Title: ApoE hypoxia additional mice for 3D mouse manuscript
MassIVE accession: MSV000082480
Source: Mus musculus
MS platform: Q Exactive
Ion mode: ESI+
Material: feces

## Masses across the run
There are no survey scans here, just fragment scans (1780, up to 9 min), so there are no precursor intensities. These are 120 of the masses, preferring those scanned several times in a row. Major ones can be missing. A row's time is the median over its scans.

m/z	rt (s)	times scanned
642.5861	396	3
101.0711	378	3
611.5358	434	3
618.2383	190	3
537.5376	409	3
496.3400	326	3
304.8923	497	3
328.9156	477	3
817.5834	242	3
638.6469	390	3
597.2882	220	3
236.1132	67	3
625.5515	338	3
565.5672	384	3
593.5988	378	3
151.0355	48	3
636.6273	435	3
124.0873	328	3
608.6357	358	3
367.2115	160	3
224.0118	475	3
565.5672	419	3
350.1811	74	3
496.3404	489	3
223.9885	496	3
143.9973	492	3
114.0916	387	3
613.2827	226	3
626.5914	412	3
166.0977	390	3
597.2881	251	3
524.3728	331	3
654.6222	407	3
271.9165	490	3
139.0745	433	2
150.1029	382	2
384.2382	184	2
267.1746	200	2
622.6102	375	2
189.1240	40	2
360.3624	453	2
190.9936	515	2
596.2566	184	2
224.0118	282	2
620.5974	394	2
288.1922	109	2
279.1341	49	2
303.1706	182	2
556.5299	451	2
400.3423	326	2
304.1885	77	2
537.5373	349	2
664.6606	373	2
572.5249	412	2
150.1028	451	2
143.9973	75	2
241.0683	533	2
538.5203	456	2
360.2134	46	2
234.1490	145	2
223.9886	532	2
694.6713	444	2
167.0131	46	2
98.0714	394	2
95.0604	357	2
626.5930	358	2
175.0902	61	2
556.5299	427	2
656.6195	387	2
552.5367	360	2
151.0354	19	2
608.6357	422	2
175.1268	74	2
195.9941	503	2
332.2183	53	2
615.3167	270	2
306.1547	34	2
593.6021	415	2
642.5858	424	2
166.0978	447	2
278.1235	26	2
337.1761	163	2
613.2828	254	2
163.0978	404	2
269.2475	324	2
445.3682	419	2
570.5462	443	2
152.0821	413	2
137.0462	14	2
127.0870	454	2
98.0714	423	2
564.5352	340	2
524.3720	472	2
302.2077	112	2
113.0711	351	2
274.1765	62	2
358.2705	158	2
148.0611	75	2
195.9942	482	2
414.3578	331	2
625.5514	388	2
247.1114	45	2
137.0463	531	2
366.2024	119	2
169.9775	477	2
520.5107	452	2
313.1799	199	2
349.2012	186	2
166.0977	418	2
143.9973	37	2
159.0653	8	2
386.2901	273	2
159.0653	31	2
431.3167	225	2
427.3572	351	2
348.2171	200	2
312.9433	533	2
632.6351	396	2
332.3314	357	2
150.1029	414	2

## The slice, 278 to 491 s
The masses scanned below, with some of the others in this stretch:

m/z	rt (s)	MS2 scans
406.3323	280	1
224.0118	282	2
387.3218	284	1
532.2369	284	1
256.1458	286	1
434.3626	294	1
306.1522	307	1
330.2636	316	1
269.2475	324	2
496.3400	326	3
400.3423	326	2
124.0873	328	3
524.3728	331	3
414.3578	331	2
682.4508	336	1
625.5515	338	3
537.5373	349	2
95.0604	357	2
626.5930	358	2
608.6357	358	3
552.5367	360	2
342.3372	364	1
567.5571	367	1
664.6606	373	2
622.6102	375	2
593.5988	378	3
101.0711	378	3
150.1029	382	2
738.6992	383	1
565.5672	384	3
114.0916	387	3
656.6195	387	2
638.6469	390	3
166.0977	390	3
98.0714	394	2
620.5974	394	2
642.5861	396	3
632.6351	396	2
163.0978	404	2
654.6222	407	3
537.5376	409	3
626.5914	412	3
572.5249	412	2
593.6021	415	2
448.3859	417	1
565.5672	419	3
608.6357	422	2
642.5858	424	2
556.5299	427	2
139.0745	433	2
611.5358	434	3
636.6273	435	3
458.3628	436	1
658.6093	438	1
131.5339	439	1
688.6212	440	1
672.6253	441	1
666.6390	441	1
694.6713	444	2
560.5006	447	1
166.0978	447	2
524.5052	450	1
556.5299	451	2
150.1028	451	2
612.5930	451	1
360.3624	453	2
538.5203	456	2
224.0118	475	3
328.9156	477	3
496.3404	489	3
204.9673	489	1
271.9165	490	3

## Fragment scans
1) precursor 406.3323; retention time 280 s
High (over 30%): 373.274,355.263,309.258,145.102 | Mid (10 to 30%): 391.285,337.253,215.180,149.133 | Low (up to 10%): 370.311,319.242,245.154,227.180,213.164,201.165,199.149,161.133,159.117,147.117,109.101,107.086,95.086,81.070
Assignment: Best ion formula, uncertain: C25H44NO3+. Much of the strong signal is not assigned to this ion.

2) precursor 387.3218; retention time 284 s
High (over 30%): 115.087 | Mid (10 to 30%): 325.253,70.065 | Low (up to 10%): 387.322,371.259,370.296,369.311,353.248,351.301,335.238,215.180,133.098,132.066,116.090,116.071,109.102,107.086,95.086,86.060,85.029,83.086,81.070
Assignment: Tentatively 3-hydroxyhexadecanoyl ornithine, CCCCCCCCCCCCCC(O)CC(=O)NC(CCCN)C(=O)O or a related isomer (C21H42N2O4, [M+H]+). Confidence 0.54.
Fragment ions:
  387.322 precursor
  369.311 C21H41N2O3+
  351.301 C21H39N2O2+
  132.066 C5H10NO3+
  116.071 C5H10NO2+
  115.087 C5H11N2O+
  85.029 C4H5O2+
  70.065 C4H8N+

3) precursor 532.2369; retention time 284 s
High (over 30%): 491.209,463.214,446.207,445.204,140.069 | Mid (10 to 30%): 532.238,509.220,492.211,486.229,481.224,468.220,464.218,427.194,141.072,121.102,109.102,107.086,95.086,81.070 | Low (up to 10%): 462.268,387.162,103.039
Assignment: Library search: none. No formula scored well. Mass differences fit CH2O2 + H2O to 468.220. Small ions: 121.102 C9H13+, 109.102 C8H13+, 107.086 C8H11+, 103.039 C4H7O3+, 95.086 C7H11+, 81.070 C6H9+.

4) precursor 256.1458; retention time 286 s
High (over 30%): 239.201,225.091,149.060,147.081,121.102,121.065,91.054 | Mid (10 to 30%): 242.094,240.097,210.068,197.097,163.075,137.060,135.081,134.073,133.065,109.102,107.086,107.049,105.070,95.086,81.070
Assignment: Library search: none. Candidate ion formulas, none certain: C14H23ClNO+, score 0.13. Small ions: 135.081 C9H11O+, 121.102 C9H13+, 121.065 C8H9O+, 109.102 C8H13+, 107.086 C8H11+, 107.049 C7H7O+, 105.070 C8H9+, 95.086 C7H11+, 91.054 C7H7+, 81.070 C6H9+.

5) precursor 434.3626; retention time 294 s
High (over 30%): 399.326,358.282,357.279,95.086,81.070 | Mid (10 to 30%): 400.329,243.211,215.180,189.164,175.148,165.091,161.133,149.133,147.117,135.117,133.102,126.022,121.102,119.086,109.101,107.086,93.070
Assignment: Composition C27H48NO3+; not identified further. A better scan would help confirm this. Confidence 0.95.
Fragment ions:
  399.326 C27H43O2+
  357.279 C24H37O2+
  243.211 C18H27+
  215.180 C16H23+
  189.164 C14H21+
  175.148 C13H19+
  165.091 C10H13O2+
  161.133 C12H17+
  149.133 C11H17+
  147.117 C11H15+
  135.117 C10H15+
  133.102 C10H13+
  121.102 C9H13+
  119.086 C9H11+
  109.101 C8H13+
  107.086 C8H11+
  95.086 C7H11+
  93.070 C7H9+
  81.070 C6H9+

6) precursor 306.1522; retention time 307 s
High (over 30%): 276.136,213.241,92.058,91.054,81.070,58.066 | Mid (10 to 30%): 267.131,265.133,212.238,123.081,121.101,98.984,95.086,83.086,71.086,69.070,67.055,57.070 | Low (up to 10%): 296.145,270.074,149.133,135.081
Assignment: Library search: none. No formula scored well. Small ions: 149.133 C11H17+, 135.081 C9H11O+, 123.081 C8H11O+, 121.101 C9H13+, 95.086 C7H11+, 91.054 C7H7+, 83.086 C6H11+, 81.070 C6H9+, 71.086 C5H11+, 69.070 C5H9+, 67.055 C5H7+, 58.066 C3H8N+, 57.070 C4H9+.

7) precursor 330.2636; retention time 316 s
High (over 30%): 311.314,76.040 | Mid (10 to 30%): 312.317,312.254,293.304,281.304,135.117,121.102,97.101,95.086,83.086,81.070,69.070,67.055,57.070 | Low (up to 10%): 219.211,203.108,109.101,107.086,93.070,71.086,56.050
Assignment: Tentatively 3-hydroxyhexadecanoyl glycine, CCCCCCCCCCCCCC(O)CC(=O)NCC(=O)O or a related isomer (C18H35NO4, [M+H]+). Confidence 0.59. Class: Carboxylic acids and derivatives.
Fragment ions:
  312.254 C18H34NO3+
  219.211 C16H27+
  135.117 C10H15+
  121.102 C9H13+
  109.101 C8H13+
  107.086 C8H11+
  97.101 C7H13+
  95.086 C7H11+
  93.070 C7H9+
  83.086 C6H11+
  81.070 C6H9+
  76.040 C2H6NO2+
  71.086 C5H11+
  69.070 C5H9+
  67.055 C5H7+
  57.070 C4H9+
  56.050 C3H6N+

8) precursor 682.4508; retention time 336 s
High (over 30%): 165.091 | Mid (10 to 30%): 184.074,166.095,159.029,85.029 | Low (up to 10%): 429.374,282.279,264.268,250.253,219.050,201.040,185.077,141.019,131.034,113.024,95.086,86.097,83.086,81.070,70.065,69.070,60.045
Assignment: Ion C37H64NO10+, likely [M+NH4]+ of C37H60O10; structure open. Confidence 0.84. Class: Prenol lipids.
Fragment ions:
  219.050 C8H11O7+
  201.040 C8H9O6+
  165.091 C10H13O2+
  159.029 C6H7O5+
  141.019 C6H5O4+
  113.024 C5H5O3+
  85.029 C4H5O2+

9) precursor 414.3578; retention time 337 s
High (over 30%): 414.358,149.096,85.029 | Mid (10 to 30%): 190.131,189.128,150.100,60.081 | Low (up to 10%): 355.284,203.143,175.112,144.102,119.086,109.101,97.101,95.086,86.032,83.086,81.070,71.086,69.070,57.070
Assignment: Fragments are those of a acylcarnitine. Mass fits CAR 17:0, C24H47NO4, as [M+H]+. Branching and the place of the chain on the backbone are not determined.
Fragment ions:
  414.358 precursor
  189.128 C13H17O+
  149.096 C10H13O+
  85.029 C4H5O2+
  60.081 C3H10N+

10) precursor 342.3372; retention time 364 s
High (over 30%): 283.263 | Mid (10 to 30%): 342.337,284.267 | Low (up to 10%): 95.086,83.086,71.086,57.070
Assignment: Tentatively hexadecanoylcholine, CCCCCCCCCCCCCCCC(=O)OCC[N+](C)(C)C or a related isomer (C21H44NO2, [M]+). Confidence 0.70. Class: Organonitrogen compounds.
Fragment ions:
  342.337 precursor
  283.263 C18H35O2+

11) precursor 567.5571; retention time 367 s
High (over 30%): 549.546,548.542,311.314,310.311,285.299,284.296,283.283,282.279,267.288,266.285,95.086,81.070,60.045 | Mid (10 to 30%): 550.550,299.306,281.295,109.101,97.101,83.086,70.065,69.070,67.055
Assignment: Likely the lipid Cer 36:1;O2 (C36H71NO3, [M+H]+). The selected precursor is its M+1 isotope peak. Confidence 0.88.

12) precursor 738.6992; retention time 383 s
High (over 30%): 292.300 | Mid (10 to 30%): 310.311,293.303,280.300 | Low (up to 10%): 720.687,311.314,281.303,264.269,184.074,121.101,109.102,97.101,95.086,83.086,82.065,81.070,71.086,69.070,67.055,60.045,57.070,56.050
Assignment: A weak lead: Cer 46:1;O4, C46H91NO5, [M+H]+. Confidence 0.60.
Fragment ions:
  310.311 C20H40NO+
  292.300 C20H38N+
  280.300 C19H38N+
  95.086 C7H11+
  82.065 C5H8N+
  81.070 C6H9+
  60.045 C2H6NO+

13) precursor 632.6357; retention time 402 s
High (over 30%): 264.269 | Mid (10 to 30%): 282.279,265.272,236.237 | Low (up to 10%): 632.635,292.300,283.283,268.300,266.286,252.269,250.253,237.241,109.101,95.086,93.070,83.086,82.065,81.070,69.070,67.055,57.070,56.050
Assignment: The fragments point to ceramide: Cer 18:1;O2/24:0, C42H83NO3, [M+H-H2O]+. Double-bond positions are not determined.
Fragment ions:
  632.635 precursor
  292.300 C20H38N+
  282.279 C18H36NO+
  268.300 C18H38N+
  264.269 C18H34N+
  252.269 C17H34N+
  250.253 C17H32N+
  236.237 C16H30N+
  82.065 C5H8N+

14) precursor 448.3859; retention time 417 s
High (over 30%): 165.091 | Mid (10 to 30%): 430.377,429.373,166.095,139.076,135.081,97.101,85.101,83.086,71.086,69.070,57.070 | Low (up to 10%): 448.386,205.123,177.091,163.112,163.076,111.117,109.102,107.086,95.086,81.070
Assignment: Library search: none. No formula scored well. Mass differences fit H2O to 430.377. Small ions: 163.112 C11H15O+, 139.076 C8H11O2+, 135.081 C9H11O+, 111.117 C8H15+, 109.102 C8H13+, 107.086 C8H11+, 97.101 C7H13+, 95.086 C7H11+, 85.101 C6H13+, 83.086 C6H11+, 81.070 C6H9+, 71.086 C5H11+, 69.070 C5H9+, 57.070 C4H9+.

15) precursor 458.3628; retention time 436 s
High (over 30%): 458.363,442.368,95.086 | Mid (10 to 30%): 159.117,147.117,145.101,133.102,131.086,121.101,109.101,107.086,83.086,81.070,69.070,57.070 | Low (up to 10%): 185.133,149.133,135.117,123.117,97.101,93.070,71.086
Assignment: Composition C29H48NO3+; not identified further. Confidence 0.96.
Fragment ions:
  458.363 precursor
  185.133 C14H17+
  159.117 C12H15+
  149.133 C11H17+
  147.117 C11H15+
  145.101 C11H13+
  135.117 C10H15+
  133.102 C10H13+
  131.086 C10H11+
  123.117 C9H15+
  121.101 C9H13+
  109.101 C8H13+
  107.086 C8H11+
  97.101 C7H13+
  95.086 C7H11+
  93.070 C7H9+
  83.086 C6H11+
  81.070 C6H9+
  71.086 C5H11+
  69.070 C5H9+
  57.070 C4H9+

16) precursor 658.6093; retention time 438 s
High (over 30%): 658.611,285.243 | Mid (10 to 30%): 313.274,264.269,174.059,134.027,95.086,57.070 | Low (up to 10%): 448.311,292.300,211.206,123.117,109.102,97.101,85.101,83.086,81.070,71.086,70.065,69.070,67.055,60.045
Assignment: A weak lead: Cer 41:1;O2, C41H81NO3, [M+Na]+. Another ion of the same compound would help confirm this. Confidence 0.70.
Fragment ions:
  658.611 precursor
  313.274 C19H37O3+
  292.300 C20H38N+
  285.243 C17H33O3+
  264.269 C18H34N+
  211.206 C14H27O+
  123.117 C9H15+
  109.102 C8H13+
  97.101 C7H13+
  95.086 C7H11+
  85.101 C6H13+
  83.086 C6H11+
  81.070 C6H9+
  71.086 C5H11+
  70.065 C4H8N+
  69.070 C5H9+
  67.055 C5H7+
  60.045 C2H6NO+
  57.070 C4H9+

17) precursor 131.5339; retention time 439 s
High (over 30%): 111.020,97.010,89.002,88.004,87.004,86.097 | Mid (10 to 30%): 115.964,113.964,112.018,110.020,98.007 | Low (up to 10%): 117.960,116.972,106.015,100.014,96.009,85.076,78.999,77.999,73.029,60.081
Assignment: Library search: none. No formula scored well.

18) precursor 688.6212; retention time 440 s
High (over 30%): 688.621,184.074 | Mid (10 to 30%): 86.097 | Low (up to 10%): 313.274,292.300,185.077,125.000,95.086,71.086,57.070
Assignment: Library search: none. Candidate ion formulas, none certain: C42H83NNaO4+, score 0.10. Small ions: 86.097 C5H12N+.

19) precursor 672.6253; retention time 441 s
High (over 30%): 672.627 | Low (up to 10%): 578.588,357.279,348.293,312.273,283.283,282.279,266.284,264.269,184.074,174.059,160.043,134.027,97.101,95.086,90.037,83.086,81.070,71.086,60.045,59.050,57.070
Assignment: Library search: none. No formula scored well. Small ions: 97.101 C7H13+, 95.086 C7H11+, 83.086 C6H11+, 81.070 C6H9+, 71.086 C5H11+, 60.045 C2H6NO+, 59.050 C3H7O+, 57.070 C4H9+.

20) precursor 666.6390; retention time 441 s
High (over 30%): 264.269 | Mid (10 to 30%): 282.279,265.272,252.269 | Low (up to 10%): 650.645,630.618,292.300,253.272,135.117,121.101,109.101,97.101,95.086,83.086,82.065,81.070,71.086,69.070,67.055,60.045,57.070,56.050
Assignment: Likely the lipid Cer 42:1;O3 (C42H83NO4, [M+H]+). Confidence 0.86.
Fragment ions:
  292.300 C20H38N+
  282.279 C18H36NO+
  264.269 C18H34N+
  252.269 C17H34N+
  95.086 C7H11+
  82.065 C5H8N+
  81.070 C6H9+
  60.045 C2H6NO+
  56.050 C3H6N+

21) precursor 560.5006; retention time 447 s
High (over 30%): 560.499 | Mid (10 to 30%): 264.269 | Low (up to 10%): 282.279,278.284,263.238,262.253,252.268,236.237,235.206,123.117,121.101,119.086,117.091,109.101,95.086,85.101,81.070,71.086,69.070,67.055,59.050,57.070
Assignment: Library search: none. Candidate ion formulas, none certain: C31H66N3O5+, score 0.34. Small ions: 123.117 C9H15+, 121.101 C9H13+, 119.086 C9H11+, 117.091 C6H13O2+, 109.101 C8H13+, 95.086 C7H11+, 85.101 C6H13+, 81.070 C6H9+, 71.086 C5H11+, 69.070 C5H9+, 67.055 C5H7+, 59.050 C3H7O+, 57.070 C4H9+.

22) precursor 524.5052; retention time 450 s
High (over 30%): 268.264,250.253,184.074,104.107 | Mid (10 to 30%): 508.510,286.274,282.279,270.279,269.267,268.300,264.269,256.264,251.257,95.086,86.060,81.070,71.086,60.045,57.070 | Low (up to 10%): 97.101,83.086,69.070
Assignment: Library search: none. No formula scored well. Small ions: 104.107 C5H14NO+, 97.101 C7H13+, 95.086 C7H11+, 86.060 C4H8NO+, 83.086 C6H11+, 81.070 C6H9+, 71.086 C5H11+, 69.070 C5H9+, 60.045 C2H6NO+, 57.070 C4H9+.

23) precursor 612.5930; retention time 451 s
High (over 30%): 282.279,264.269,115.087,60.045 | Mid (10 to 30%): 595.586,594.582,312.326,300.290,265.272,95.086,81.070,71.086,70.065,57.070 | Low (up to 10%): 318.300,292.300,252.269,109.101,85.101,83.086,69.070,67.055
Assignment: A weak lead: Cer 38:0;O3, C38H77NO4, [M+H]+. Confidence 0.58.
Fragment ions:
  594.582 C38H76NO3+
  318.300 C18H40NO3+
  312.326 C20H42NO+
  300.290 C18H38NO2+
  292.300 C20H38N+
  282.279 C18H36NO+
  264.269 C18H34N+
  252.269 C17H34N+
  109.101 C8H13+
  95.086 C7H11+
  85.101 C6H13+
  83.086 C6H11+
  81.070 C6H9+
  71.086 C5H11+
  70.065 C4H8N+
  69.070 C5H9+
  67.055 C5H7+
  60.045 C2H6NO+
  57.070 C4H9+

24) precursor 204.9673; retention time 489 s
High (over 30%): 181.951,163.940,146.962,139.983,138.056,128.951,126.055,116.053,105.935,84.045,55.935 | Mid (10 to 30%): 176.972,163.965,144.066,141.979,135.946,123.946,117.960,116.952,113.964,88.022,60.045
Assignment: Likely inorganic or metal-containing ion. Confidence 0.80.

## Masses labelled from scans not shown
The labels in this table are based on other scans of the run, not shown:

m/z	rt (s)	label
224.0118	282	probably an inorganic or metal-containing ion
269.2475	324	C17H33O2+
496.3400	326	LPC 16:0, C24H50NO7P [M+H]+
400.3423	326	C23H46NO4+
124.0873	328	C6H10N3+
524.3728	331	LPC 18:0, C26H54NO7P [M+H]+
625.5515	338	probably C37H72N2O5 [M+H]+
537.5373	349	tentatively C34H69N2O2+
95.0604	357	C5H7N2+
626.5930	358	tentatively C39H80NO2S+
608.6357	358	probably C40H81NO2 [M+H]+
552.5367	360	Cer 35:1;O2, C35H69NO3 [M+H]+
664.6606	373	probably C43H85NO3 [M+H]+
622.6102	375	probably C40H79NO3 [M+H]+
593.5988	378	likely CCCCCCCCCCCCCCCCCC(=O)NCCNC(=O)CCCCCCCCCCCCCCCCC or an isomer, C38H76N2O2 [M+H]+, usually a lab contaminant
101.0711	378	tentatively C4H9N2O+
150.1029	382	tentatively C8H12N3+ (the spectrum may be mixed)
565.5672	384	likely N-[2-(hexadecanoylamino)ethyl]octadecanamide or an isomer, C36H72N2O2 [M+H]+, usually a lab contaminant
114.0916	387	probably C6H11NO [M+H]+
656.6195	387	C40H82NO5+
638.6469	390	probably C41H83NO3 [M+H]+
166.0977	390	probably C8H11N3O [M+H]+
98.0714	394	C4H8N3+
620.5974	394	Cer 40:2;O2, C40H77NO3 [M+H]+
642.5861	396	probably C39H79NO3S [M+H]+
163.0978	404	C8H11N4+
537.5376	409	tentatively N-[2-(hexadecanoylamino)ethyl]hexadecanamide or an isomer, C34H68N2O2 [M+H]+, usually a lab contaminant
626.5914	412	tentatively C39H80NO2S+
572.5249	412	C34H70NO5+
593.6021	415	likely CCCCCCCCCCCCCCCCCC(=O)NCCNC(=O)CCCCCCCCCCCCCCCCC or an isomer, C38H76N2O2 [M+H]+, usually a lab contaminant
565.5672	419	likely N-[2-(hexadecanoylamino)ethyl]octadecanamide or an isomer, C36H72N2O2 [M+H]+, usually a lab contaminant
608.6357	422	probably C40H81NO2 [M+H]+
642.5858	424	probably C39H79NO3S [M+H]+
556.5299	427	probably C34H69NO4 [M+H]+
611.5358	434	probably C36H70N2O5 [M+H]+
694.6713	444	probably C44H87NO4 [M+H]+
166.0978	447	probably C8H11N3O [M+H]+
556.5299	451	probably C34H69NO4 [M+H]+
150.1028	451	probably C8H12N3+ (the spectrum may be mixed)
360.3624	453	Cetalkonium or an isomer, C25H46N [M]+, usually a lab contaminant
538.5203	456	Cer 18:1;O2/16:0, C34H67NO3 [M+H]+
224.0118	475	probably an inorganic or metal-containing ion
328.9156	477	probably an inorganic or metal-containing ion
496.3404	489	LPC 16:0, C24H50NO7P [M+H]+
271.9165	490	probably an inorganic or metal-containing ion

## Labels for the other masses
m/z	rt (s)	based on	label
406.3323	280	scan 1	tentatively C25H44NO3+ (the spectrum may be mixed)
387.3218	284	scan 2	tentatively 3-hydroxyhexadecanoyl ornithine or an isomer, C21H42N2O4 [M+H]+
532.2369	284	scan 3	unlabelled
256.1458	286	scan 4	unlabelled
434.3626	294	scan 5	probably C27H48NO3+
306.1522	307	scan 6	unlabelled
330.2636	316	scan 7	tentatively 3-hydroxyhexadecanoyl glycine or an isomer, C18H35NO4 [M+H]+
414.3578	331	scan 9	CAR 17:0, C24H47NO4 [M+H]+
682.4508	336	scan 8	probably C37H60O10 [M+NH4]+
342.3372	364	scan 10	tentatively hexadecanoylcholine or an isomer, C21H44NO2 [M]+
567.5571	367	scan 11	perhaps an isotope peak of C36H72NO3+
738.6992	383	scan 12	tentatively Cer 46:1;O4, C46H91NO5 [M+H]+
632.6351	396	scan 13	Cer 18:1;O2/24:0, C42H83NO3 [M+H-H2O]+
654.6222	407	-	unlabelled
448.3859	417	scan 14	unlabelled
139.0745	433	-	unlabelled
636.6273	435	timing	probably [M+H]+ of the molecule that gives 658.6093 (tentatively Cer 41:1;O2)
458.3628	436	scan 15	C29H48NO3+
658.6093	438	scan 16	tentatively Cer 41:1;O2, C41H81NO3 [M+Na]+
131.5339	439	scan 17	unlabelled
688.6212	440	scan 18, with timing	probably [M+Na]+ of the molecule that gives 666.6390 (likely Cer 42:1;O3)
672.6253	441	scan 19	unlabelled
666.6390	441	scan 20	likely Cer 42:1;O3, C42H83NO4 [M+H]+
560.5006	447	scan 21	unlabelled
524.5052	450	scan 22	unlabelled
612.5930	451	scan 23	tentatively Cer 38:0;O3, C38H77NO4 [M+H]+
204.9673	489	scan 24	probably an inorganic or metal-containing ion

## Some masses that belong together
- At 438 s, 2 masses probably come from one molecule, tentatively Cer 41:1;O2 (C41H81NO3): 658.6093 [M+Na]+ and 636.6273 [M+H]+.
- At 441 s, 2 masses probably come from one molecule, likely Cer 42:1;O3 (C42H83NO4): 666.6390 [M+H]+ and 688.6212 [M+Na]+.